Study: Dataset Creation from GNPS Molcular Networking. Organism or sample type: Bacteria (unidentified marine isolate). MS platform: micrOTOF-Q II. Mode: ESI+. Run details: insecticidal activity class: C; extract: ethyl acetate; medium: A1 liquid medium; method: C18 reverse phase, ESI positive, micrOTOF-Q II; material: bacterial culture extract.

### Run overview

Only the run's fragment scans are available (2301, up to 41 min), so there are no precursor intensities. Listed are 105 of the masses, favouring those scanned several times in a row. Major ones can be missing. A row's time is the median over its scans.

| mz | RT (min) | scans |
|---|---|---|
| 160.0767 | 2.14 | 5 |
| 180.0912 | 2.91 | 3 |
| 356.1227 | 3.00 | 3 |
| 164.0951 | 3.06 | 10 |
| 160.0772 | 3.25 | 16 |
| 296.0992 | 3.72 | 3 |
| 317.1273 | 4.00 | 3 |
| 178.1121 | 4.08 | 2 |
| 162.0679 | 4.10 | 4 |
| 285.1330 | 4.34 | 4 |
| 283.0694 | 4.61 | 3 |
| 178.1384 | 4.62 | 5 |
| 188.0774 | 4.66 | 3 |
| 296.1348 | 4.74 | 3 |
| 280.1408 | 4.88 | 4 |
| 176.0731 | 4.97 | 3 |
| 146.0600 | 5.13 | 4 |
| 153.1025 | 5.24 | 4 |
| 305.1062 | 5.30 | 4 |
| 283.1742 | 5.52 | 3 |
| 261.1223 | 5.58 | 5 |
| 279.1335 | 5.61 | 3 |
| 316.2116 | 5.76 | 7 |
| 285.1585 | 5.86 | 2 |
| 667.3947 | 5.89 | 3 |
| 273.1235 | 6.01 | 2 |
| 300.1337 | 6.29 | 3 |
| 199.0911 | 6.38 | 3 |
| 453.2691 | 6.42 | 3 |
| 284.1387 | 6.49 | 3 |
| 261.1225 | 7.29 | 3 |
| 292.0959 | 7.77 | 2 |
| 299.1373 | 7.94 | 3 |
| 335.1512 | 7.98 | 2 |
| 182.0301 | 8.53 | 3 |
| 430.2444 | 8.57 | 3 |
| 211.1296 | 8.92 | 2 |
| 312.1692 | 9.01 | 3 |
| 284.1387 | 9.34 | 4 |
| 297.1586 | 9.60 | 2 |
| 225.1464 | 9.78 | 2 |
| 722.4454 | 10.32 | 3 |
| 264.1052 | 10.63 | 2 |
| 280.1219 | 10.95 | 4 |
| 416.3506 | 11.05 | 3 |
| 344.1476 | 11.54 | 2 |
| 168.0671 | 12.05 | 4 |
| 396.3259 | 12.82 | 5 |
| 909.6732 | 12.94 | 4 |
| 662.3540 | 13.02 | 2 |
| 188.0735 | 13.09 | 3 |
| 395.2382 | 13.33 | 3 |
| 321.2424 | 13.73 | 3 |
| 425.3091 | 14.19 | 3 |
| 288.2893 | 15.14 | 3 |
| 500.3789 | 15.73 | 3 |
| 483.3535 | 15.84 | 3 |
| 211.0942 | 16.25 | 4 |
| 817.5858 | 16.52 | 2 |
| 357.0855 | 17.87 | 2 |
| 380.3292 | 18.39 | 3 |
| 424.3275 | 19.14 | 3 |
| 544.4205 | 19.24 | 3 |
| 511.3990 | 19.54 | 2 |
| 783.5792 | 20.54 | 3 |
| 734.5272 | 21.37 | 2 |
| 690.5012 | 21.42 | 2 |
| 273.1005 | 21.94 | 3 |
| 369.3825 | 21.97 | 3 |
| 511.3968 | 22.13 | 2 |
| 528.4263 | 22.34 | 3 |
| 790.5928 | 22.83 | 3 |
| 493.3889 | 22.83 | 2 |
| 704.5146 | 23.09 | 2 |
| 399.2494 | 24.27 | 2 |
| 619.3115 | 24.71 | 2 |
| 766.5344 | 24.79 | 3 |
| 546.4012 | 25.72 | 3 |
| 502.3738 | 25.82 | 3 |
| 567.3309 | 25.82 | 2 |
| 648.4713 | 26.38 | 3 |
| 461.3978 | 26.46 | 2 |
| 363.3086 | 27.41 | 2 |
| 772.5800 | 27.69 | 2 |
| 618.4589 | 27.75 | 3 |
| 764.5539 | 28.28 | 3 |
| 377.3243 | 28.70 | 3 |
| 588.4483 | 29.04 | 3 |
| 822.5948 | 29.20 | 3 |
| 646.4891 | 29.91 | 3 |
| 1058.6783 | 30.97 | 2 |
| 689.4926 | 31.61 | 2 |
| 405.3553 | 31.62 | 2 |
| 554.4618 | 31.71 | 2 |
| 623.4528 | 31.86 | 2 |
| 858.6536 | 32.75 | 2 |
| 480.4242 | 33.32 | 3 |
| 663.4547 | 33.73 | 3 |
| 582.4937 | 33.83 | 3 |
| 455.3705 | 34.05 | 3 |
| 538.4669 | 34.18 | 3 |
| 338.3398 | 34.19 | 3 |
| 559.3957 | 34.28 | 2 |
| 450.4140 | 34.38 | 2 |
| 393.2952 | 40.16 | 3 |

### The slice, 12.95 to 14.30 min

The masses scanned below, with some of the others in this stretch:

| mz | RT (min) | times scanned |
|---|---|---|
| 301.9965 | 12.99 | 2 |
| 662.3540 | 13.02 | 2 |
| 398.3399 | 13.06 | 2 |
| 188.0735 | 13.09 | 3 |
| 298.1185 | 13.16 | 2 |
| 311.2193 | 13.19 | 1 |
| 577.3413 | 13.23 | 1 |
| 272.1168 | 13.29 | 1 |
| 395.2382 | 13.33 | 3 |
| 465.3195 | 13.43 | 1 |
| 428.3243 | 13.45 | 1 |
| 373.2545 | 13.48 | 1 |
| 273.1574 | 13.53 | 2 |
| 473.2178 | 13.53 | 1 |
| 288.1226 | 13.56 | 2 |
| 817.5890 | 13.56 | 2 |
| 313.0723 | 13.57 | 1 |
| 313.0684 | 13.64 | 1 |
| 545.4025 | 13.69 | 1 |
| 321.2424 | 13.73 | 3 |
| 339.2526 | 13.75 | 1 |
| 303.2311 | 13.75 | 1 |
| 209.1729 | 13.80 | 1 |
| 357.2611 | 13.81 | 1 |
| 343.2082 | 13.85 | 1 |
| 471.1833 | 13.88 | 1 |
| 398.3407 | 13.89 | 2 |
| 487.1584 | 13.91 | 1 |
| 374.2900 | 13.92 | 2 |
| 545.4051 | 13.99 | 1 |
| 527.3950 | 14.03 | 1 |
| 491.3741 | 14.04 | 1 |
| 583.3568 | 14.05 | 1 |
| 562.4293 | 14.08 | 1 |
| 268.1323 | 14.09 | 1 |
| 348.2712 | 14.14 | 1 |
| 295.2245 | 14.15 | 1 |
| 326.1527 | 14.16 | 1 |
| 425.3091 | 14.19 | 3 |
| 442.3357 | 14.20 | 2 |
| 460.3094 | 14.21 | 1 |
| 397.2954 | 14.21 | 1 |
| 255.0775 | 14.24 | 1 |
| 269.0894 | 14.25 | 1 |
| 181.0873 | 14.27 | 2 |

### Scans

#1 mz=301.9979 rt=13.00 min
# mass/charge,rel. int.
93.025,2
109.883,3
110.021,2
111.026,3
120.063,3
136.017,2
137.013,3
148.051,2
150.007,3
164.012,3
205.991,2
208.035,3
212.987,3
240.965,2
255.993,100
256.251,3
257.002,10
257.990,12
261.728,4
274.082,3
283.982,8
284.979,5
Best ion formula, uncertain: C12H10Cl2NO4+.
Possible structures for C12H9Cl2NO4 [M+H]+ (probability): 0.15 4,6-dichloro-5,8-dimethoxyquinoline-2-carboxylic acid, COc1cc(Cl)c(OC)c2c(Cl)cc(C(=O)O)nc12; 0.85 something else
Peaks: 255.993: C11H8Cl2NO2+ (loss of CH2O2)

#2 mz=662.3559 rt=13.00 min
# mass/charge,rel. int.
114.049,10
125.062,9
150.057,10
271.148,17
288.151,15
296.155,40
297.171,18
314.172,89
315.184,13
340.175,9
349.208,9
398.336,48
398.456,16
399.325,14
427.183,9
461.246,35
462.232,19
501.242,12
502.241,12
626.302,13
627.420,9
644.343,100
C31H48N7O9+; most likely C31H47N7O9 as [M+H]+. No structure assigned. This scan alone may not settle the call.
Possible structures for C31H47N7O9 [M+H]+ (probability): 0.33 Padanamide A, COCC(=O)NC(C(=O)N1NCCCC1C(=O)NC(Cc1ccccc1)C(O)C(C)C(=O)NC1CCN(C(N)=O)C1=O)C(O)C(C)C; 0.67 something else
Peaks: 644.343: C31H46N7O8+ (loss of H2O); 296.155: C9H22N5O6+

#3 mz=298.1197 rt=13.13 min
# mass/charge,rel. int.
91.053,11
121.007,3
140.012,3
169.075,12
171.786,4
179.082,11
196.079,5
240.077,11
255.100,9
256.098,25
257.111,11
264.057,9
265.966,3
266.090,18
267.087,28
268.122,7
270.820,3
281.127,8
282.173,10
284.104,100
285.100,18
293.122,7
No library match. Ranked ion formulas (unconfirmed): C16H16N3O3+ 0.59. The first would be C16H15N3O3 as [M+H]+. If C16H16N3O3+: fragments: 284.104 C15H14N3O3+, 266.090 C15H12N3O2+, 256.098 C15H14NO3+, 240.077 C13H10N3O2+, 179.082 C9H11N2O2+, 169.075 C11H9N2+, 91.053 C7H7+. Precursor loses CH4O to 266.090, C5H7NO3 to 169.075.

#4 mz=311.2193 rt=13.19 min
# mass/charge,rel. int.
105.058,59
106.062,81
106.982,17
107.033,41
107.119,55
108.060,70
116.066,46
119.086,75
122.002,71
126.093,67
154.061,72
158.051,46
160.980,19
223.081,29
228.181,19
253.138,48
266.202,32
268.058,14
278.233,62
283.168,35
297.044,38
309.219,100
Best ion formula, uncertain: C18H31O4+. This scan alone may not settle the call. Much of the strong signal is not assigned to this ion.

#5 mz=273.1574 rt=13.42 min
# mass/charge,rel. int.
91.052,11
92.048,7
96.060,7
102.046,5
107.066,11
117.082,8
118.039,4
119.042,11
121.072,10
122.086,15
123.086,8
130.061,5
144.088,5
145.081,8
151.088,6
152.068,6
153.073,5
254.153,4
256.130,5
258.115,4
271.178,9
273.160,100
Best ion formula, uncertain: C16H21N2O2+. This scan alone may not settle the call.

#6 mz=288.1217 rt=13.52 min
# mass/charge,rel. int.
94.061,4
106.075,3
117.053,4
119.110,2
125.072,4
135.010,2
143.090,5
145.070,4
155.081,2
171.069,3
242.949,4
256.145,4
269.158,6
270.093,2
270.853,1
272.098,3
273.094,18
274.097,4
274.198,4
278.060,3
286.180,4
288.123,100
Best ion formula, uncertain: C16H18NO4+. This scan alone may not settle the call.

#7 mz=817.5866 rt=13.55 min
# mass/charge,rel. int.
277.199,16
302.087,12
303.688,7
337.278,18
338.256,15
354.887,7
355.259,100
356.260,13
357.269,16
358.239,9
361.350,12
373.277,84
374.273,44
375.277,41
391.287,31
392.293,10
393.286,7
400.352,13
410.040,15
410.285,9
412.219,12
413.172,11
Best ion formula, uncertain: C48H81O10+.

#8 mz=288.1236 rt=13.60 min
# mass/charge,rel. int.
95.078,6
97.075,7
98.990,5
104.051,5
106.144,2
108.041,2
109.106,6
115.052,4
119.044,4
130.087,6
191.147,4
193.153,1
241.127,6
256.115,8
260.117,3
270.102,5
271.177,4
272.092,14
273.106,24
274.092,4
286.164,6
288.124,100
Best ion formula, uncertain: C16H18NO4+. This scan alone may not settle the call.

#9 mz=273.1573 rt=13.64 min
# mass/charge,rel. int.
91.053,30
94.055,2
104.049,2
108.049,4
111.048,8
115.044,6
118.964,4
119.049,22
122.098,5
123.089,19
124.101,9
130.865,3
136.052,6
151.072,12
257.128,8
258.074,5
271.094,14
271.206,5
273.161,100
Best ion formula, uncertain: C16H21N2O2+. This scan alone may not settle the call.

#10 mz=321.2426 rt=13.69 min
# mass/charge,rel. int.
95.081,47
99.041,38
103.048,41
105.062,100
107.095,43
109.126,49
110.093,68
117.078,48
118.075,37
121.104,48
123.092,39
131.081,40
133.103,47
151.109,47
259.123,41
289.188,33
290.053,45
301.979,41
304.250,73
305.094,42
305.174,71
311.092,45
Best ion formula, uncertain: C20H33O3+. Much of the strong signal is not assigned to this ion.

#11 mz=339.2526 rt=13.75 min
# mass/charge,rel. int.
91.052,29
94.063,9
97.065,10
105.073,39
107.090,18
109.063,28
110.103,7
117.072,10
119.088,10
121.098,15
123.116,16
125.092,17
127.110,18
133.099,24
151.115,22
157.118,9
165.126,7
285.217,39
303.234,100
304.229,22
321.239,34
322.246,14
Composition C20H35O4+; not identified further.
Peaks: 321.239: C20H33O3+ (loss of H2O); 303.234: C20H31O2+ (loss of 2 H2O); 285.217: C20H29O+ (loss of 3 H2O); 165.126: C11H17O+; 133.099: C10H13+; 127.110: C8H15O+; 123.116: C9H15+; 109.063: C7H9O+; 97.065: C6H9O+; 91.052: C7H7+

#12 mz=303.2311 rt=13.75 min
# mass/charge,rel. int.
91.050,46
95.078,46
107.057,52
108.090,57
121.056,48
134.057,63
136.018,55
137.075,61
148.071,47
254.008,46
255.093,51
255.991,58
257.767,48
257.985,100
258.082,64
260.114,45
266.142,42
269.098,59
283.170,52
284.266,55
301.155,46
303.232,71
Best ion formula, uncertain: C20H31O2+. Another ion of the same compound would help confirm this. Much of the strong signal is not assigned to this ion.

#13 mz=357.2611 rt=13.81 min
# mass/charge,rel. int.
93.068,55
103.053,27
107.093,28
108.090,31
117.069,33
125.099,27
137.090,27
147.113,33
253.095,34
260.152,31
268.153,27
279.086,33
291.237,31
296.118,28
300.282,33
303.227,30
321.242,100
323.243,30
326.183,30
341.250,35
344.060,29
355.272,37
Best ion formula, uncertain: C20H37O5+. Another ion of the same compound would help confirm this. Much of the strong signal is not assigned to this ion.

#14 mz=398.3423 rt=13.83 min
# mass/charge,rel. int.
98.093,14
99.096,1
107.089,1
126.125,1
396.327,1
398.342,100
Composition C27H44NO+; not identified further. This scan alone may not settle the call.

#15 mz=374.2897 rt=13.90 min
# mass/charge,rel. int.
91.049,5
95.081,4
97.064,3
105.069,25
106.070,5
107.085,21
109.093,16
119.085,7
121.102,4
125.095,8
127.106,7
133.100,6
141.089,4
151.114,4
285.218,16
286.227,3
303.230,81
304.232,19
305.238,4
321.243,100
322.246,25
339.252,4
C20H40NO5+; most likely C20H36O5 as [M+NH4]+. No structure assigned.
Peaks: 321.243: C20H33O3+ (loss of 2 H2O + NH3); 303.230: C20H31O2+; 285.218: C20H29O+; 133.100: C10H13+; 125.095: C8H13O+; 121.102: C9H13+; 119.085: C9H11+; 107.085: C8H11+; 105.069: C8H9+

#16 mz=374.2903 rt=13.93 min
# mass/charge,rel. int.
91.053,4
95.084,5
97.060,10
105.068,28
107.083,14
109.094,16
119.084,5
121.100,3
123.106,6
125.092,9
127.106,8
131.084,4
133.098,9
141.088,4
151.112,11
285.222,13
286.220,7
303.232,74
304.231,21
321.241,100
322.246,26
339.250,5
C20H40NO5+; most likely C20H36O5 as [M+NH4]+. No structure assigned.
Peaks: 339.250: C20H35O4+ (loss of H2O + NH3); 321.241: C20H33O3+ (loss of 2 H2O + NH3); 303.232: C20H31O2+; 285.222: C20H29O+; 151.112: C10H15O+; 119.084: C9H11+; 107.083: C8H11+; 105.068: C8H9+; 95.084: C7H11+

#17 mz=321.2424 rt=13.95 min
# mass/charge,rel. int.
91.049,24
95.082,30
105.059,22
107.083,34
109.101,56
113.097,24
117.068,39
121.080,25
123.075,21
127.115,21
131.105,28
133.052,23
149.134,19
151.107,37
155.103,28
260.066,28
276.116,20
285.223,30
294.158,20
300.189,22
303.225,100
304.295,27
Composition C20H33O3+; not identified further. Much of the strong signal is not assigned to this ion.

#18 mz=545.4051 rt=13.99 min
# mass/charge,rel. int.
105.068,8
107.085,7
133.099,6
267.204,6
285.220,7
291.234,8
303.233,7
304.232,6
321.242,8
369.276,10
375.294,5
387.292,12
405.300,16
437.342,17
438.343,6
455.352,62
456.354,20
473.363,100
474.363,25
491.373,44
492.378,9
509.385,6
C30H57O8+; most likely C30H56O8 as [M+H]+. No structure assigned.
Possible structures for C30H56O8 [M+H]+ (probability): 0.38 Cryptocaryol C, CCCCCCCCCCCCCCCC(O)CC(O)CC(O)CC(O)CC(O)CC1OC(=O)C=CC1O; 0.62 something else
Peaks: 509.385: C30H53O6+ (loss of 2 H2O); 491.373: C30H51O5+ (loss of 3 H2O); 473.363: C30H49O4+; 455.352: C30H47O3+; 437.342: C23H49O7+; 285.220: C20H29O+; 133.099: C10H13+; 107.085: C8H11+; 105.068: C8H9+

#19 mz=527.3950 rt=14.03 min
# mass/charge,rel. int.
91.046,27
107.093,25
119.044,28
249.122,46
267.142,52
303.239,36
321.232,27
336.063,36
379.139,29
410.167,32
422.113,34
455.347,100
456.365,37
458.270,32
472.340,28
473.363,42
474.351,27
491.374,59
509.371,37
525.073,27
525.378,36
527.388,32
Best ion formula, uncertain: C30H55O7+. Another ion of the same compound would help confirm this. Much of the strong signal is not assigned to this ion.

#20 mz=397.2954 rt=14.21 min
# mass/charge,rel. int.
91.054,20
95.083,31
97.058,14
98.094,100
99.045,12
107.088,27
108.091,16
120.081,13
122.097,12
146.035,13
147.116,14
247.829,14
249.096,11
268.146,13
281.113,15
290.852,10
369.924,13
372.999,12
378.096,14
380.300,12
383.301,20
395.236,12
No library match. Formula: undetermined. Fragments with one fitting formula: 122.097 C8H12N+, 98.094 C6H12N+.

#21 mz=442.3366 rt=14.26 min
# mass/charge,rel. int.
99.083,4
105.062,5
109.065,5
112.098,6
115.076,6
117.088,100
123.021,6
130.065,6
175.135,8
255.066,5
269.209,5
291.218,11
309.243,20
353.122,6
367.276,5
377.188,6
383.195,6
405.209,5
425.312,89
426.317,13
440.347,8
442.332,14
Best ion formula, uncertain: C21H48NO8+. This scan alone may not settle the call.

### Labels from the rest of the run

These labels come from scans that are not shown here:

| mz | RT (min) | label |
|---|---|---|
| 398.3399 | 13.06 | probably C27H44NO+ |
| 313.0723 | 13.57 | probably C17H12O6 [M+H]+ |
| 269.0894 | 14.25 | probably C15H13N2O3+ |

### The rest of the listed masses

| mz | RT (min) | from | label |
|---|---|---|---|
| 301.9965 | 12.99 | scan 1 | tentatively C12H10Cl2NO4+ |
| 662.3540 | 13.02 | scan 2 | probably C31H47N7O9 [M+H]+ |
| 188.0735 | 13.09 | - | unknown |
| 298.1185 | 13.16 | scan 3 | unknown |
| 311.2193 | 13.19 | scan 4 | tentatively C18H31O4+ (the spectrum may be mixed) |
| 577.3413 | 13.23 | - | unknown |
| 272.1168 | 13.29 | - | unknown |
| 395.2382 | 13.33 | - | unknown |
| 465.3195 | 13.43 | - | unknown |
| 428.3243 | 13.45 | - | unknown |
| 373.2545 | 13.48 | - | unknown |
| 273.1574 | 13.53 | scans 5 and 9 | tentatively C16H21N2O2+ |
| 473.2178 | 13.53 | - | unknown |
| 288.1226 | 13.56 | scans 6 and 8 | tentatively C16H18NO4+ |
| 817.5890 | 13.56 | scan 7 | tentatively C48H81O10+ |
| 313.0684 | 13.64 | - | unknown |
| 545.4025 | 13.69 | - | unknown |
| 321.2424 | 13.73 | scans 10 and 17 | tentatively C20H33O3+ (the spectrum may be mixed) |
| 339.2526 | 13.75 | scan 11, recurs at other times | C20H35O4+ (perhaps background, or a peak's tail) |
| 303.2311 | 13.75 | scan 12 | tentatively C20H31O2+ (the spectrum may be mixed) |
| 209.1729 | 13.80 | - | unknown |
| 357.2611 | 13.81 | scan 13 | tentatively C20H37O5+ (the spectrum may be mixed) |
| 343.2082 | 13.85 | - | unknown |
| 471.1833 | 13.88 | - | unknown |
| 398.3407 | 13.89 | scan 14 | probably C27H44NO+ |
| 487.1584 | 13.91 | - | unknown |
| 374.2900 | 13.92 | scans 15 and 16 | probably C20H36O5 [M+NH4]+ |
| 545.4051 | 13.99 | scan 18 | probably C30H56O8 [M+H]+ |
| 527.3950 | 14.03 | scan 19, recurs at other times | tentatively C30H55O7+ (the spectrum may be mixed) (perhaps background, or a peak's tail) |
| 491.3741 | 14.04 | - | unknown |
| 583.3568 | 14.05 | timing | probably [M+K]+ of the molecule that gives 545.4051 (C30H56O8) |
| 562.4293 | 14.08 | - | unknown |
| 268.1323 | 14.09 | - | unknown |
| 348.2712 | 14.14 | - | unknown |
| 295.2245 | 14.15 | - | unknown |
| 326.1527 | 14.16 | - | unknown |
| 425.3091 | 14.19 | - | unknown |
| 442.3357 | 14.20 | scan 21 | tentatively C21H48NO8+ |
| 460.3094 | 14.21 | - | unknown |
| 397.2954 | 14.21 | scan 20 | unknown |
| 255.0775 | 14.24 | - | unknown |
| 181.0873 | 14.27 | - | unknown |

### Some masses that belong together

- At 13.99 min, 2 masses probably come from one molecule, C30H56O8: 545.4051 [M+H]+ and 583.3568 [M+K]+.